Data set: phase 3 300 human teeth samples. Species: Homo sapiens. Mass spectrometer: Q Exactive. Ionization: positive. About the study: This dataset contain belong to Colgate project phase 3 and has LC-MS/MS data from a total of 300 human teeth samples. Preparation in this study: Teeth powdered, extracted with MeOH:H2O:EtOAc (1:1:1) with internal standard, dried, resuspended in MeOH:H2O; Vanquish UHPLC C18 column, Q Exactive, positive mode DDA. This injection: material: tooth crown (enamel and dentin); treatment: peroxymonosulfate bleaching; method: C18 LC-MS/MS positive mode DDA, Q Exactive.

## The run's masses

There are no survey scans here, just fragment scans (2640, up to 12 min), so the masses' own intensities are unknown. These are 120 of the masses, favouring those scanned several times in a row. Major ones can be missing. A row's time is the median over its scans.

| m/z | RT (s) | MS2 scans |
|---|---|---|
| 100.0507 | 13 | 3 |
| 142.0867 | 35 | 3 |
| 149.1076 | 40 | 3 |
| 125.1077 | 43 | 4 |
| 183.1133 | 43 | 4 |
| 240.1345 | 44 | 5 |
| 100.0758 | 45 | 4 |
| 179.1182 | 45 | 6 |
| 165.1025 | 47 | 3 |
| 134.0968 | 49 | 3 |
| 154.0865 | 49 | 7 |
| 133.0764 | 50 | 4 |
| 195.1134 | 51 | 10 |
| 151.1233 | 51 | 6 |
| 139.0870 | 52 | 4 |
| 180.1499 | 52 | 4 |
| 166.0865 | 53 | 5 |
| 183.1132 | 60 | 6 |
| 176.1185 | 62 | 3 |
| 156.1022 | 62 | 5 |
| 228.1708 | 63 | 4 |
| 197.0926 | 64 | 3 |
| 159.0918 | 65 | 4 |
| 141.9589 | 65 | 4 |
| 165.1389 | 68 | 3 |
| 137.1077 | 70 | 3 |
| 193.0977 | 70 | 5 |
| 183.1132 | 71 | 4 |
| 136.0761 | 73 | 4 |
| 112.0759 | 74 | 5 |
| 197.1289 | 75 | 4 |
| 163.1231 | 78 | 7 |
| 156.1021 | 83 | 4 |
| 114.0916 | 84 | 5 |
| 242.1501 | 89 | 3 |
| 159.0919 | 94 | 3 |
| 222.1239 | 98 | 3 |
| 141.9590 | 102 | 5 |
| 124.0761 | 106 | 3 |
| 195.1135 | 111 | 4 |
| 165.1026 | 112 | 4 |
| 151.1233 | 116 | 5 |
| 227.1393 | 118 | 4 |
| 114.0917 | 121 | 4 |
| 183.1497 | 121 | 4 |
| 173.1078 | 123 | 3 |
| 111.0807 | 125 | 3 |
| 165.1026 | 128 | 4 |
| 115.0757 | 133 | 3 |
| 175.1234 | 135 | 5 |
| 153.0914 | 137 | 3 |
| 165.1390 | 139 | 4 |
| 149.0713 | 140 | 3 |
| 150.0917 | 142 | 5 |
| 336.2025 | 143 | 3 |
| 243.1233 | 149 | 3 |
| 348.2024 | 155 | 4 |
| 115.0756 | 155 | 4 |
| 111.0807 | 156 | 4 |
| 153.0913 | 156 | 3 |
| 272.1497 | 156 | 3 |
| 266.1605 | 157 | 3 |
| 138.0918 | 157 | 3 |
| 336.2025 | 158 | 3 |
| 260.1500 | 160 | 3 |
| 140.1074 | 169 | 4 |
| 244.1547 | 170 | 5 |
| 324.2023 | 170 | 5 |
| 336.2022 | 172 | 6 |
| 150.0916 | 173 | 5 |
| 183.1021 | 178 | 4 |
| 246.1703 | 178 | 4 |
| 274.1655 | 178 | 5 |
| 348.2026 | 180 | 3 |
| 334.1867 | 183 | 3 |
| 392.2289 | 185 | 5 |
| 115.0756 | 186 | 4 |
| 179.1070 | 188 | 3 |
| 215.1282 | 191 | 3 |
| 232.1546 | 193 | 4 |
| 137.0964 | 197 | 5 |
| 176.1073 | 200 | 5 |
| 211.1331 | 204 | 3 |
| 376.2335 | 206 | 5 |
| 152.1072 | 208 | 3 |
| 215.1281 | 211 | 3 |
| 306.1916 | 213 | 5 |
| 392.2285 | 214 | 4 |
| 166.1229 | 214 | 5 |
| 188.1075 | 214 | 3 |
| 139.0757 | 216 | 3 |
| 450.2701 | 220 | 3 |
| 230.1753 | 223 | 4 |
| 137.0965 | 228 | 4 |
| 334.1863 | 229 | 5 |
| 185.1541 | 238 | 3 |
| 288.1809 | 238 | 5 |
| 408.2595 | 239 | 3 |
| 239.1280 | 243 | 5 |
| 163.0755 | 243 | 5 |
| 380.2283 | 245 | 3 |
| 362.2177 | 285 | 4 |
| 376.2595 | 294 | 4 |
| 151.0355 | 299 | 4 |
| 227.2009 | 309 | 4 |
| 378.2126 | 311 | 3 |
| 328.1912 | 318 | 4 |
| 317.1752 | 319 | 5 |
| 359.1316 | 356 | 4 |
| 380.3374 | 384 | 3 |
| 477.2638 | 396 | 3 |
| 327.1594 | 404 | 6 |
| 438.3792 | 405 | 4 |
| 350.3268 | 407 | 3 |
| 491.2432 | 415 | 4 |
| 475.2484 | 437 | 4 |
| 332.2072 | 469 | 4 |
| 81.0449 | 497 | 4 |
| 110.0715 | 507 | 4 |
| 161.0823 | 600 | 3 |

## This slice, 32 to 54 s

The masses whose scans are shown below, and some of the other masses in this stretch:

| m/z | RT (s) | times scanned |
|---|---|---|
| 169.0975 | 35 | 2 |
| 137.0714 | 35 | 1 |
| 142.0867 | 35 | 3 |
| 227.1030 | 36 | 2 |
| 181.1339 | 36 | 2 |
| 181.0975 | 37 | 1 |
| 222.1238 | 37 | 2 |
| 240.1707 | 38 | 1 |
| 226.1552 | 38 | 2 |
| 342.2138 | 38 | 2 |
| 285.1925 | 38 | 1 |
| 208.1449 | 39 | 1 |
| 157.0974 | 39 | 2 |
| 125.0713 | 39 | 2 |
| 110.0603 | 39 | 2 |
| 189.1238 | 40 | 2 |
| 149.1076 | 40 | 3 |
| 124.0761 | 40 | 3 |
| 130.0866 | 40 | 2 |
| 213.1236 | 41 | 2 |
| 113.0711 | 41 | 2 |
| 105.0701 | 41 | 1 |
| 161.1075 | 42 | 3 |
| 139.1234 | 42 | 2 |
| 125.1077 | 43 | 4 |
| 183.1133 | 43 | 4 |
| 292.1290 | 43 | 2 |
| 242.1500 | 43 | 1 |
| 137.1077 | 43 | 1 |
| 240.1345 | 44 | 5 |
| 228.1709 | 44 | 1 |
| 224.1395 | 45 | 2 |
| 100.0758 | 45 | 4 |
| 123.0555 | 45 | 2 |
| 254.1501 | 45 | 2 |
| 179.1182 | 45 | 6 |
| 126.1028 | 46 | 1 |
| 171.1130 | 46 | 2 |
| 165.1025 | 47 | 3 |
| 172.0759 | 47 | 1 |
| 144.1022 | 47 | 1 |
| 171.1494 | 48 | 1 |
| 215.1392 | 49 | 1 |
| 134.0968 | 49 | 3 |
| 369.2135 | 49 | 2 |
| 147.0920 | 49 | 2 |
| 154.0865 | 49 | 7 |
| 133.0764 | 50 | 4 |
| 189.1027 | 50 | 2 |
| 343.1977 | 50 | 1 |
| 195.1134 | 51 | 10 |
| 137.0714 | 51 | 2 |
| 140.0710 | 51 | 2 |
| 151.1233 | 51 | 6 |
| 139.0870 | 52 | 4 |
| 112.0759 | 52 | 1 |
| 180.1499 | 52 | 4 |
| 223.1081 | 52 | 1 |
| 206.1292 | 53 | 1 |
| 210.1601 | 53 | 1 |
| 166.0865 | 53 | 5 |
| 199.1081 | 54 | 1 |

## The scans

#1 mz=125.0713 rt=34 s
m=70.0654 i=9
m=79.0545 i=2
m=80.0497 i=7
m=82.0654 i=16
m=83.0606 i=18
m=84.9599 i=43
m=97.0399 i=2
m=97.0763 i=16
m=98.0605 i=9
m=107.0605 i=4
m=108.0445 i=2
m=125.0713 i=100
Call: Likely formula C6H8N2O ([M+H]+, ion C6H9N2O+).
Peak formulas, by exact mass:
70.0654 = C4H8N+ loss of C2HNO
80.0497 = C5H6N+ loss of CH3NO
82.0654 = C5H8N+ loss of HNCO
83.0606 = C4H7N2+ loss of C2H2O
97.0399 = C4H5N2O+ loss of C2H4
97.0763 = C5H9N2+ loss of CO
98.0605 = C5H8NO+ loss of HCN
107.0605 = C6H7N2+ loss of H2O
108.0445 = C6H6NO+ loss of NH3
125.0713 = C6H9N2O+ precursor

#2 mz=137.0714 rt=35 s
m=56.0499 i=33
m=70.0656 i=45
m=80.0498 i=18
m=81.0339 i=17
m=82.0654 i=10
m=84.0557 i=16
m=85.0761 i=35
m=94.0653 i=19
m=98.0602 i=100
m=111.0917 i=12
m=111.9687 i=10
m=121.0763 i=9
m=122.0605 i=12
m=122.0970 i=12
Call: Tentative composition C7H9N2O+.
Peak formulas, by exact mass:
56.0499 = C3H6N+ loss of C4H3NO
70.0656 = C4H8N+ loss of C3HNO
80.0498 = C5H6N+ loss of C2H3NO
81.0339 = C5H5O+ loss of C2H4N2
82.0654 = C5H8N+ loss of C2HNO
94.0653 = C6H8N+ loss of HNCO
98.0602 = C5H8NO+ loss of C2HN

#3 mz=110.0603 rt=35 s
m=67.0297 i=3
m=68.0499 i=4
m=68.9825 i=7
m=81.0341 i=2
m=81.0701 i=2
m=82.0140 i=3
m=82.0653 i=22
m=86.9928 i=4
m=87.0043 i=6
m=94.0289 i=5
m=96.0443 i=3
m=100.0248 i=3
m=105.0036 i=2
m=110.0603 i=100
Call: Likely formula C6H7NO ([M+H]+, ion C6H8NO+).
Peak formulas, by exact mass:
68.0499 = C4H6N+ loss of C2H2O
81.0341 = C5H5O+ loss of CH3N
82.0653 = C5H8N+ loss of CO
94.0289 = C5H4NO+ loss of CH4
96.0443 = C5H6NO+ loss of CH2
110.0603 = C6H8NO+ precursor

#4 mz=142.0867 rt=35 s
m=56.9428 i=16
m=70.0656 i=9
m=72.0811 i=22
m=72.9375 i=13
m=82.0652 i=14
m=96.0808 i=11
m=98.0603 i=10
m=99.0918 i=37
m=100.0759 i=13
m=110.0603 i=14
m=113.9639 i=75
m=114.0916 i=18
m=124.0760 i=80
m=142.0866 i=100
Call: Likely formula C7H11NO2 ([M+H]+, ion C7H12NO2+).
Peak formulas, by exact mass:
70.0656 = C4H8N+ loss of C3H4O2
72.0811 = C4H10N+ loss of C3H2O2
82.0652 = C5H8N+ loss of C2H4O2
96.0808 = C6H10N+ loss of CH2O2
98.0603 = C5H8NO+ loss of C2H4O
100.0759 = C5H10NO+ loss of C2H2O
110.0603 = C6H8NO+ loss of CH4O
114.0916 = C6H12NO+ loss of CO
124.0760 = C7H10NO+ loss of H2O
142.0866 = C7H12NO2+ precursor

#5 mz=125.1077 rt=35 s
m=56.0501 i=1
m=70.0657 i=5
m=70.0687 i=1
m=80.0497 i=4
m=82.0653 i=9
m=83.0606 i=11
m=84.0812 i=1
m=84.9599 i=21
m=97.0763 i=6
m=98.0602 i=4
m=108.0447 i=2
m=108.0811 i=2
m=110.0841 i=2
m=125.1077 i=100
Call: Tentative composition C7H13N2+.
Peak formulas, by exact mass:
56.0501 = C3H6N+ loss of C4H7N
70.0657 = C4H8N+ loss of C3H5N
80.0497 = C5H6N+ loss of C2H7N
82.0653 = C5H8N+ loss of C2H5N
83.0606 = C4H7N2+ loss of C3H6
84.0812 = C5H10N+ loss of C2H3N
97.0763 = C5H9N2+ loss of C2H4
108.0811 = C7H10N+ loss of NH3
125.1077 = C7H13N2+ precursor

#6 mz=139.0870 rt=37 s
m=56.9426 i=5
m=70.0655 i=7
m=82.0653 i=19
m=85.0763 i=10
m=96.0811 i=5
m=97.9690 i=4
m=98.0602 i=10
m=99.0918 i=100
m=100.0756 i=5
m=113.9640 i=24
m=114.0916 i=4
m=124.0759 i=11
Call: Tentative composition C7H11N2O+.
Peak formulas, by exact mass:
70.0655 = C4H8N+ loss of C3H3NO
82.0653 = C5H8N+ loss of C2H3NO
85.0763 = C4H9N2+ loss of C3H2O
96.0811 = C6H10N+ loss of HNCO
98.0602 = C5H8NO+ loss of C2H3N
100.0756 = C5H10NO+ loss of C2HN

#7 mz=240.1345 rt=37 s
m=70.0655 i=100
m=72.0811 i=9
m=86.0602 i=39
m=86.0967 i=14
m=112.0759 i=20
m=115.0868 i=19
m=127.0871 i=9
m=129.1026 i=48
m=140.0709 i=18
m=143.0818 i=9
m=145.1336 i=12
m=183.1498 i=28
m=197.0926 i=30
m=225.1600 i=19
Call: Likely formula C11H17N3O3 ([M+H]+, ion C11H18N3O3+). Likely class: Carboxylic acids and derivatives. This scan alone may not settle the call.
Peak formulas, by exact mass:
70.0655 = C4H8N+
72.0811 = C4H10N+
86.0602 = C4H8NO+
86.0967 = C5H12N+
112.0759 = C6H10NO+
115.0868 = C5H11N2O+
127.0871 = C6H11N2O+
129.1026 = C6H13N2O+
140.0709 = C7H10NO2+
143.0818 = C6H11N2O2+ loss of C5H7NO
197.0926 = C9H13N2O3+ loss of C2H5N

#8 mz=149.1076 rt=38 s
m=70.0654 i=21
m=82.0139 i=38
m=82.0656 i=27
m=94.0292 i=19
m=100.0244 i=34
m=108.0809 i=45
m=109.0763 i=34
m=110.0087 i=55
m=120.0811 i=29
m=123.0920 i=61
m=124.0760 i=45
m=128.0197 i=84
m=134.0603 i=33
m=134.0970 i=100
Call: Ion formula C9H13N2+; adduct and structure open. This scan alone may not settle the call. Some main peaks are unassigned, so the spectrum may be mixed.

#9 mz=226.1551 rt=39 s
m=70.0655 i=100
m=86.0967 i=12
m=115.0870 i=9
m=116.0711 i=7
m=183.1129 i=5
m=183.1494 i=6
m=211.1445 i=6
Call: Tentative composition C11H20N3O2+.
Peak formulas, by exact mass:
70.0655 = C4H8N+
86.0967 = C5H12N+
115.0870 = C5H11N2O+
116.0711 = C5H10NO2+
183.1129 = C9H15N2O2+ loss of C2H5N
183.1494 = C10H19N2O+ loss of HNCO

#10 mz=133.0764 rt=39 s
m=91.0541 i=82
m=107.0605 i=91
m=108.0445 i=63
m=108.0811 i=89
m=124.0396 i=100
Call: Tentative composition C8H9N2+. Some main peaks are unassigned, so the spectrum may be mixed.

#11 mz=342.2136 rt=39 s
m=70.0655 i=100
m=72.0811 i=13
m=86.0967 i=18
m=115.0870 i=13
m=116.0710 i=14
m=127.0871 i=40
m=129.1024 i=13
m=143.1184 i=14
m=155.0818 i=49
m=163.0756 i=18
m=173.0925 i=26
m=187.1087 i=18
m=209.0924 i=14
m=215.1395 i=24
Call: Likely formula C15H27N5O4 ([M+H]+, ion C15H28N5O4+).
Peak formulas, by exact mass:
70.0655 = C4H8N+
72.0811 = C4H10N+
86.0967 = C5H12N+
115.0870 = C5H11N2O+
116.0710 = C5H10NO2+
127.0871 = C6H11N2O+
129.1024 = C6H13N2O+
143.1184 = C7H15N2O+
155.0818 = C7H11N2O2+
163.0756 = C10H11O2+
173.0925 = C7H13N2O3+
187.1087 = C8H15N2O3+
209.0924 = C10H13N2O3+
215.1395 = C10H19N2O3+

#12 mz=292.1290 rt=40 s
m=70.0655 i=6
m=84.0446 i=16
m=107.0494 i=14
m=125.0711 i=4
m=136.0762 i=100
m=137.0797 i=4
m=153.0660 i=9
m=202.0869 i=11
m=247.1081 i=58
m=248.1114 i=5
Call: Tentative composition C14H18N3O4+. Likely class: Carboxylic acids and derivatives.
Peak formulas, by exact mass:
70.0655 = C4H8N+
84.0446 = C4H6NO+
107.0494 = C7H7O+
125.0711 = C6H9N2O+
136.0762 = C8H10NO+
153.0660 = C7H9N2O2+
202.0869 = C12H12NO2+ loss of C2H6N2O2
247.1081 = C13H15N2O3+ loss of CH3NO

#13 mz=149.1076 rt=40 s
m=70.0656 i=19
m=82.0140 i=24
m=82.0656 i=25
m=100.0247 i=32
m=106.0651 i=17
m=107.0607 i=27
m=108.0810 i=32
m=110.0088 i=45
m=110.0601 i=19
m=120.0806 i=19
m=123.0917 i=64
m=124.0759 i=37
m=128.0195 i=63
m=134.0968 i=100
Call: Ion formula C9H13N2+; adduct and structure open. This scan alone may not settle the call.

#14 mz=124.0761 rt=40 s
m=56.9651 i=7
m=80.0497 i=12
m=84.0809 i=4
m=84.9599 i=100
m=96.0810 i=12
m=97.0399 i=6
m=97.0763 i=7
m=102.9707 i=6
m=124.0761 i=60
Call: Tentative composition C7H10NO+. This ion alone may not settle the call. Some main peaks are unassigned, so the spectrum may be mixed.

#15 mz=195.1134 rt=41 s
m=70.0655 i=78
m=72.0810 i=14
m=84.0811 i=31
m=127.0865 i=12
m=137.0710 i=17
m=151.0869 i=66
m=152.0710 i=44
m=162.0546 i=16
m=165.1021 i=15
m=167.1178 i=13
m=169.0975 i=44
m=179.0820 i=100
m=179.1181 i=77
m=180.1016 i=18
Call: Tentative composition C10H15N2O2+. This scan alone may not settle the call.
Peak formulas, by exact mass:
70.0655 = C4H8N+
72.0810 = C4H10N+
84.0811 = C5H10N+
127.0865 = C6H11N2O+ loss of C4H4O
137.0710 = C7H9N2O+ loss of C3H6O
151.0869 = C8H11N2O+ loss of C2H4O
152.0710 = C8H10NO2+ loss of C2H5N
165.1021 = C9H13N2O+ loss of CH2O
167.1178 = C9H15N2O+ loss of CO
169.0975 = C8H13N2O2+ loss of C2H2
179.0820 = C9H11N2O2+ loss of CH4
Ranked candidates for C10H14N2O2 [M+H]+:
O=C1C2CCCN2C(=O)C2CCCN12: 0.17
something else: 0.83

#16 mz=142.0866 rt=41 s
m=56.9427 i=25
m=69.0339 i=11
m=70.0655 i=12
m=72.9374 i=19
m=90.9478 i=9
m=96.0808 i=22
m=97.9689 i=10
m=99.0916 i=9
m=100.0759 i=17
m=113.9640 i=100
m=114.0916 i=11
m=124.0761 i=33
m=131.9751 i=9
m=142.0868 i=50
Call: Likely formula C7H11NO2 ([M+H]+, ion C7H12NO2+).

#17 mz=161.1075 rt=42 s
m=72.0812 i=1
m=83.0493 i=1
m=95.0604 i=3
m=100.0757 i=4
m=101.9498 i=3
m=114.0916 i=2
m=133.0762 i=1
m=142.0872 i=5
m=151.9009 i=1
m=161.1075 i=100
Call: Ion formula C10H13N2+; adduct and structure open. This scan alone may not settle the call.

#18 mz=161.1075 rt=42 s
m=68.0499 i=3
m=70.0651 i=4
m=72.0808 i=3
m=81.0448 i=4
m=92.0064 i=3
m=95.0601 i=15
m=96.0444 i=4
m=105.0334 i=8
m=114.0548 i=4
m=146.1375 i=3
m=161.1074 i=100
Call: Likely formula C10H12N2 ([M+H]+, ion C10H13N2+).
Peak formulas, by exact mass:
68.0499 = C4H6N+ loss of C6H7N
70.0651 = C4H8N+ loss of C6H5N
72.0808 = C4H10N+ loss of C6H3N
81.0448 = C4H5N2+ loss of C6H8
95.0601 = C5H7N2+ loss of C5H6
161.1074 = C10H13N2+ precursor

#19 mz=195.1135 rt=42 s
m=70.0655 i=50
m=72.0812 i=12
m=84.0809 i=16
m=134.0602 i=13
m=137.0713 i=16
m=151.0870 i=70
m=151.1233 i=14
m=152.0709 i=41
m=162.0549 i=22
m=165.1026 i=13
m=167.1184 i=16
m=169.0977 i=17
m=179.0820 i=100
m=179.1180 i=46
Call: Tentative composition C10H15N2O2+. This scan alone may not settle the call.
Peak formulas, by exact mass:
70.0655 = C4H8N+
72.0812 = C4H10N+
84.0809 = C5H10N+
134.0602 = C8H8NO+ loss of C2H7NO
137.0713 = C7H9N2O+ loss of C3H6O
151.0870 = C8H11N2O+ loss of C2H4O
151.1233 = C9H15N2+ loss of CO2
152.0709 = C8H10NO2+ loss of C2H5N
165.1026 = C9H13N2O+ loss of CH2O
167.1184 = C9H15N2O+ loss of CO
169.0977 = C8H13N2O2+ loss of C2H2
179.0820 = C9H11N2O2+ loss of CH4
Ranked candidates for C10H14N2O2 [M+H]+:
O=C1C2CCCN2C(=O)C2CCCN12: 0.17
something else: 0.83

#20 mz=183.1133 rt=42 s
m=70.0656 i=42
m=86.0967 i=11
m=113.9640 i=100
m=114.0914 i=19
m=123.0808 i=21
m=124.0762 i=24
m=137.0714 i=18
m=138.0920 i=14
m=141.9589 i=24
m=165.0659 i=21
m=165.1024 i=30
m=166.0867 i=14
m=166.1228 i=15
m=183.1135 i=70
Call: Tentative composition C9H15N2O2+. This scan alone may not settle the call.
Peak formulas, by exact mass:
70.0656 = C4H8N+
86.0967 = C5H12N+ loss of C4H3NO2
114.0914 = C6H12NO+ loss of C3H3NO
124.0762 = C7H10NO+ loss of C2H5NO
137.0714 = C7H9N2O+ loss of C2H6O
138.0920 = C8H12NO+ loss of CH3NO
165.1024 = C9H13N2O+ loss of H2O
166.0867 = C9H12NO2+ loss of NH3
183.1135 = C9H15N2O2+ precursor

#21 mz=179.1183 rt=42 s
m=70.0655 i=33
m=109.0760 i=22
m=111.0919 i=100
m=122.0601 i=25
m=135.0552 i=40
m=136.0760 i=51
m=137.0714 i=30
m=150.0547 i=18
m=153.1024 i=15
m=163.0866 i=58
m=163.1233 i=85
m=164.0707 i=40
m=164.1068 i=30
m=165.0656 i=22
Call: Tentative composition C10H15N2O+. Possibly formed in the source.
Peak formulas, by exact mass:
70.0655 = C4H8N+
109.0760 = C6H9N2+ loss of C4H6O
111.0919 = C6H11N2+ loss of C4H4O
122.0601 = C7H8NO+ loss of C3H7N
135.0552 = C7H7N2O+ loss of C3H8
136.0760 = C8H10NO+ loss of C2H5N
137.0714 = C7H9N2O+ loss of C3H6
153.1024 = C8H13N2O+ loss of C2H2
163.0866 = C9H11N2O+ loss of CH4

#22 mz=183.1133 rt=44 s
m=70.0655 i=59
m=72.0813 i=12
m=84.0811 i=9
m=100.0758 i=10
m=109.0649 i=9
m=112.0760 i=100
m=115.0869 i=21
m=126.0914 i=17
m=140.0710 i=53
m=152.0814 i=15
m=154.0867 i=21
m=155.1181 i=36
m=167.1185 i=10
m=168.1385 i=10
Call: Tentative composition C9H15N2O2+.
Peak formulas, by exact mass:
70.0655 = C4H8N+
72.0813 = C4H10N+
84.0811 = C5H10N+ loss of C4H5NO2
100.0758 = C5H10NO+ loss of C4H5NO
109.0649 = C7H9O+ loss of C2H6N2O
112.0760 = C6H10NO+ loss of C3H5NO
115.0869 = C5H11N2O+ loss of C4H4O
126.0914 = C7H12NO+ loss of C2H3NO
140.0710 = C7H10NO2+ loss of C2H5N
154.0867 = C8H12NO2+ loss of CH3N
155.1181 = C8H15N2O+ loss of CO

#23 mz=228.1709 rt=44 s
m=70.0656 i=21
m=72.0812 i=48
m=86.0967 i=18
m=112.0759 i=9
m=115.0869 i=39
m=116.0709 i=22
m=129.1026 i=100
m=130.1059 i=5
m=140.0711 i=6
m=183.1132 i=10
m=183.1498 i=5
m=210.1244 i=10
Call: Tentative composition C11H22N3O2+. Likely class: Carboxylic acids and derivatives.
Peak formulas, by exact mass:
70.0656 = C4H8N+
72.0812 = C4H10N+
86.0967 = C5H12N+
112.0759 = C6H10NO+
115.0869 = C5H11N2O+
116.0709 = C5H10NO2+
129.1026 = C6H13N2O+ loss of C5H9NO
140.0711 = C7H10NO2+ loss of C4H12N2
183.1132 = C9H15N2O2+ loss of C2H7N
183.1498 = C10H19N2O+ loss of CH3NO

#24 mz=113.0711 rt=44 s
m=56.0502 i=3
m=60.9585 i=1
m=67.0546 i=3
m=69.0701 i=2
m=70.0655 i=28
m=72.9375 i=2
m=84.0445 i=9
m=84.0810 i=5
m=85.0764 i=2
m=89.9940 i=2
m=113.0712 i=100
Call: Likely formula C5H8N2O ([M+H]+, ion C5H9N2O+).
Peak formulas, by exact mass:
56.0502 = C3H6N+ loss of C2H3NO
70.0655 = C4H8N+ loss of HNCO
84.0445 = C4H6NO+ loss of CH3N
85.0764 = C4H9N2+ loss of CO
113.0712 = C5H9N2O+ precursor
Ranked candidates for C5H8N2O [M+H]+:
4-methyl-5,6-dihydro-1H-pyrimidin-2-one, CC1=NC(=O)NCC1: 0.12
something else: 0.88

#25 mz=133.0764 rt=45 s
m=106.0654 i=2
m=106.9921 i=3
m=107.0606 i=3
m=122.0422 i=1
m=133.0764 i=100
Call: Likely formula C8H8N2 ([M+H]+, ion C8H9N2+).
Peak formulas, by exact mass:
106.0654 = C7H8N+ loss of HCN
107.0606 = C6H7N2+ loss of C2H2
133.0764 = C8H9N2+ precursor
Ranked candidates for C8H8N2 [M+H]+:
6-methyl-7H-cyclopenta[d]pyrimidine, CC1=Cc2cncnc2C1: 0.09
3-methylidene-2H-imidazo[1,2-a]pyridine, C=C1CN=C2C=CC=CN12: 0.08
7-methyl-4H-azepine-4-carbonitrile, CC1=NC=CC(C#N)C=C1: 0.08
2-(6-methylidene-1H-pyridin-2-yl)acetonitrile, C=C1C=CC=C(CC#N)N1: 0.07
something else: 0.68

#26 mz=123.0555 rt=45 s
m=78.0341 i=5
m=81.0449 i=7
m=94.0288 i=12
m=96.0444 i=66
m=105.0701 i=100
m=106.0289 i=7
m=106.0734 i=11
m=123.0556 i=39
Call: Likely formula C6H6N2O ([M+H]+, ion C6H7N2O+).

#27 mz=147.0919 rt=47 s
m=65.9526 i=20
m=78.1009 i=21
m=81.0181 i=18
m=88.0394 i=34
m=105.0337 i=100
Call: Tentative composition C9H11N2+. Some main peaks are unassigned, so the spectrum may be mixed.

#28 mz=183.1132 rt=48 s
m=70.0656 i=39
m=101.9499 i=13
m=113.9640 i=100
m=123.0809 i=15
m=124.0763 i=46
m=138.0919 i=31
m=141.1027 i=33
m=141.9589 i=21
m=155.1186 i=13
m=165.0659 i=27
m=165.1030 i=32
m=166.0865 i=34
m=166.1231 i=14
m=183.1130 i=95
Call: Tentative composition C9H15N2O2+. This scan alone may not settle the call.
Peak formulas, by exact mass:
70.0656 = C4H8N+
124.0763 = C7H10NO+ loss of C2H5NO
138.0919 = C8H12NO+ loss of CH3NO
141.1027 = C7H13N2O+ loss of C2H2O
155.1186 = C8H15N2O+ loss of CO
165.1030 = C9H13N2O+ loss of H2O
166.0865 = C9H12NO2+ loss of NH3
183.1130 = C9H15N2O2+ precursor

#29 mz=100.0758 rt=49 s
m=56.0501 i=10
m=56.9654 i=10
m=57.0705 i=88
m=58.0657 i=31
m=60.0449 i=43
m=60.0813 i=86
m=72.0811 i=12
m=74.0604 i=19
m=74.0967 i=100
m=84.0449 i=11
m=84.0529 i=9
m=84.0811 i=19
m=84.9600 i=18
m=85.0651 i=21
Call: Ion formula C5H10NO+; adduct and structure open.
Peak formulas, by exact mass:
56.0501 = C3H6N+ loss of C2H4O
57.0705 = C4H9+ loss of HNCO
58.0657 = C3H8N+ loss of C2H2O
60.0449 = C2H6NO+ loss of C3H4
72.0811 = C4H10N+ loss of CO
74.0604 = C3H8NO+ loss of C2H2
84.0449 = C4H6NO+ loss of CH4
Ranked candidates:
Butyl isocyanate, CCCCN=C=O as [M+H]+: 0.08
Cyclopentenone, O=C1C=CCC1 as [M+NH4]+: 0.04
something else: 0.88

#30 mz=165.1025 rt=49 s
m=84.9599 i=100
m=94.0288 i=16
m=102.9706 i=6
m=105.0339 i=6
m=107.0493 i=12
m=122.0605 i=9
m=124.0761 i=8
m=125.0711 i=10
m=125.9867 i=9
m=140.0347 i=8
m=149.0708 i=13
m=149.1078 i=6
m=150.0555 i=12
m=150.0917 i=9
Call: Tentative composition C9H13N2O+. Some main peaks are unassigned, so the spectrum may be mixed.

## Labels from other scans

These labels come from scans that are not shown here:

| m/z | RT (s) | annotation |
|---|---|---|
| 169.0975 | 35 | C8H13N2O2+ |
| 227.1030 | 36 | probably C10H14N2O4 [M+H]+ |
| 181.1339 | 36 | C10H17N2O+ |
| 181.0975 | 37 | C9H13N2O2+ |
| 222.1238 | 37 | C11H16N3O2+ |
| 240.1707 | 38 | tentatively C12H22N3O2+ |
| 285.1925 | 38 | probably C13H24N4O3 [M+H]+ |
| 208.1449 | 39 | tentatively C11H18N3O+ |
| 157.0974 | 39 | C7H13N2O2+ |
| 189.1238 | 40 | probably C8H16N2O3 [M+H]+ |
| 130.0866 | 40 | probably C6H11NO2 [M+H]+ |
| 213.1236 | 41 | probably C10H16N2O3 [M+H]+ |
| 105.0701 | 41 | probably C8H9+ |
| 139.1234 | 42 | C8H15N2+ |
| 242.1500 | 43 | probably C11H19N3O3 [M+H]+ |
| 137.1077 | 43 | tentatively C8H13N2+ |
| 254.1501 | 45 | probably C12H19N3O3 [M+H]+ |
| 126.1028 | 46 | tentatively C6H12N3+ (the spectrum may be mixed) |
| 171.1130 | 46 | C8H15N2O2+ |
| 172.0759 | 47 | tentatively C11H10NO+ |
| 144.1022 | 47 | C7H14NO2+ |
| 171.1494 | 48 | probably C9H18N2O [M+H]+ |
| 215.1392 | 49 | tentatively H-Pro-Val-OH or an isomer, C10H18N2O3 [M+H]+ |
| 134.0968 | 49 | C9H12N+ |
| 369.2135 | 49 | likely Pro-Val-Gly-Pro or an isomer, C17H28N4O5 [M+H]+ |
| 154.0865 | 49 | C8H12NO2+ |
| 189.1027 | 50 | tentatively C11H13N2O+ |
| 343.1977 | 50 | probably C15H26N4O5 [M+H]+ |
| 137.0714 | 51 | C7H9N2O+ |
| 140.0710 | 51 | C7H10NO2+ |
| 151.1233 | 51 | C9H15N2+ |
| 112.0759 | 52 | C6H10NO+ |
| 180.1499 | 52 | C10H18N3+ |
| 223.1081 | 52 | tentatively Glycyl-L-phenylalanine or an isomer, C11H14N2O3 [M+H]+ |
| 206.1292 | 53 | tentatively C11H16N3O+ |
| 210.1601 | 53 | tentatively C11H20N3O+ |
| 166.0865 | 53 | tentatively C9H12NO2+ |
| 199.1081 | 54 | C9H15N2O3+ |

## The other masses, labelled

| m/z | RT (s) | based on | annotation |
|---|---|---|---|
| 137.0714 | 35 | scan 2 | tentatively C7H9N2O+ |
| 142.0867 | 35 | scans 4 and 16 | probably C7H11NO2 [M+H]+ |
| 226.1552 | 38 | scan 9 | tentatively C11H20N3O2+ |
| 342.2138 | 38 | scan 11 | probably C15H27N5O4 [M+H]+ |
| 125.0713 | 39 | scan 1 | probably C6H8N2O [M+H]+ |
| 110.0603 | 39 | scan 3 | probably C6H7NO [M+H]+ |
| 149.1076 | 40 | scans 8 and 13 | probably C9H13N2+ (the spectrum may be mixed) |
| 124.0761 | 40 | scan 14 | tentatively C7H10NO+ (the spectrum may be mixed) |
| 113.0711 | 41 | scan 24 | probably C5H8N2O [M+H]+ |
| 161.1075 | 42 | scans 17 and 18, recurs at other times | probably C10H12N2 [M+H]+ (perhaps background, or a peak's tail) |
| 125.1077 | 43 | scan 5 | tentatively C7H13N2+ |
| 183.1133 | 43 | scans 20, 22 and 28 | tentatively C9H15N2O2+ |
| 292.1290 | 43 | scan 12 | tentatively C14H18N3O4+ |
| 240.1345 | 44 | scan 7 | probably C11H17N3O3 [M+H]+ |
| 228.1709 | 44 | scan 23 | tentatively C11H22N3O2+ |
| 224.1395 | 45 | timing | probably [M+H-H2O]+ of the molecule that gives 242.1500 (C11H19N3O3) |
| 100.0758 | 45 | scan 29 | C5H10NO+ |
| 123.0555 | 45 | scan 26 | probably C6H6N2O [M+H]+ |
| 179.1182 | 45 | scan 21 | tentatively C10H15N2O+ |
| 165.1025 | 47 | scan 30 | tentatively C9H13N2O+ (the spectrum may be mixed) |
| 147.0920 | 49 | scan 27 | tentatively C9H11N2+ (the spectrum may be mixed) |
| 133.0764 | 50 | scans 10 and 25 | probably C8H8N2 [M+H]+ |
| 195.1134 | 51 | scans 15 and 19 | tentatively C10H15N2O2+ |
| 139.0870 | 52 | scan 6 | tentatively C7H11N2O+ |

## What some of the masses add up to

- At 43 s, 2 masses probably come from one molecule, C11H19N3O3: 242.1500 [M+H]+ and 224.1395 [M+H-H2O]+.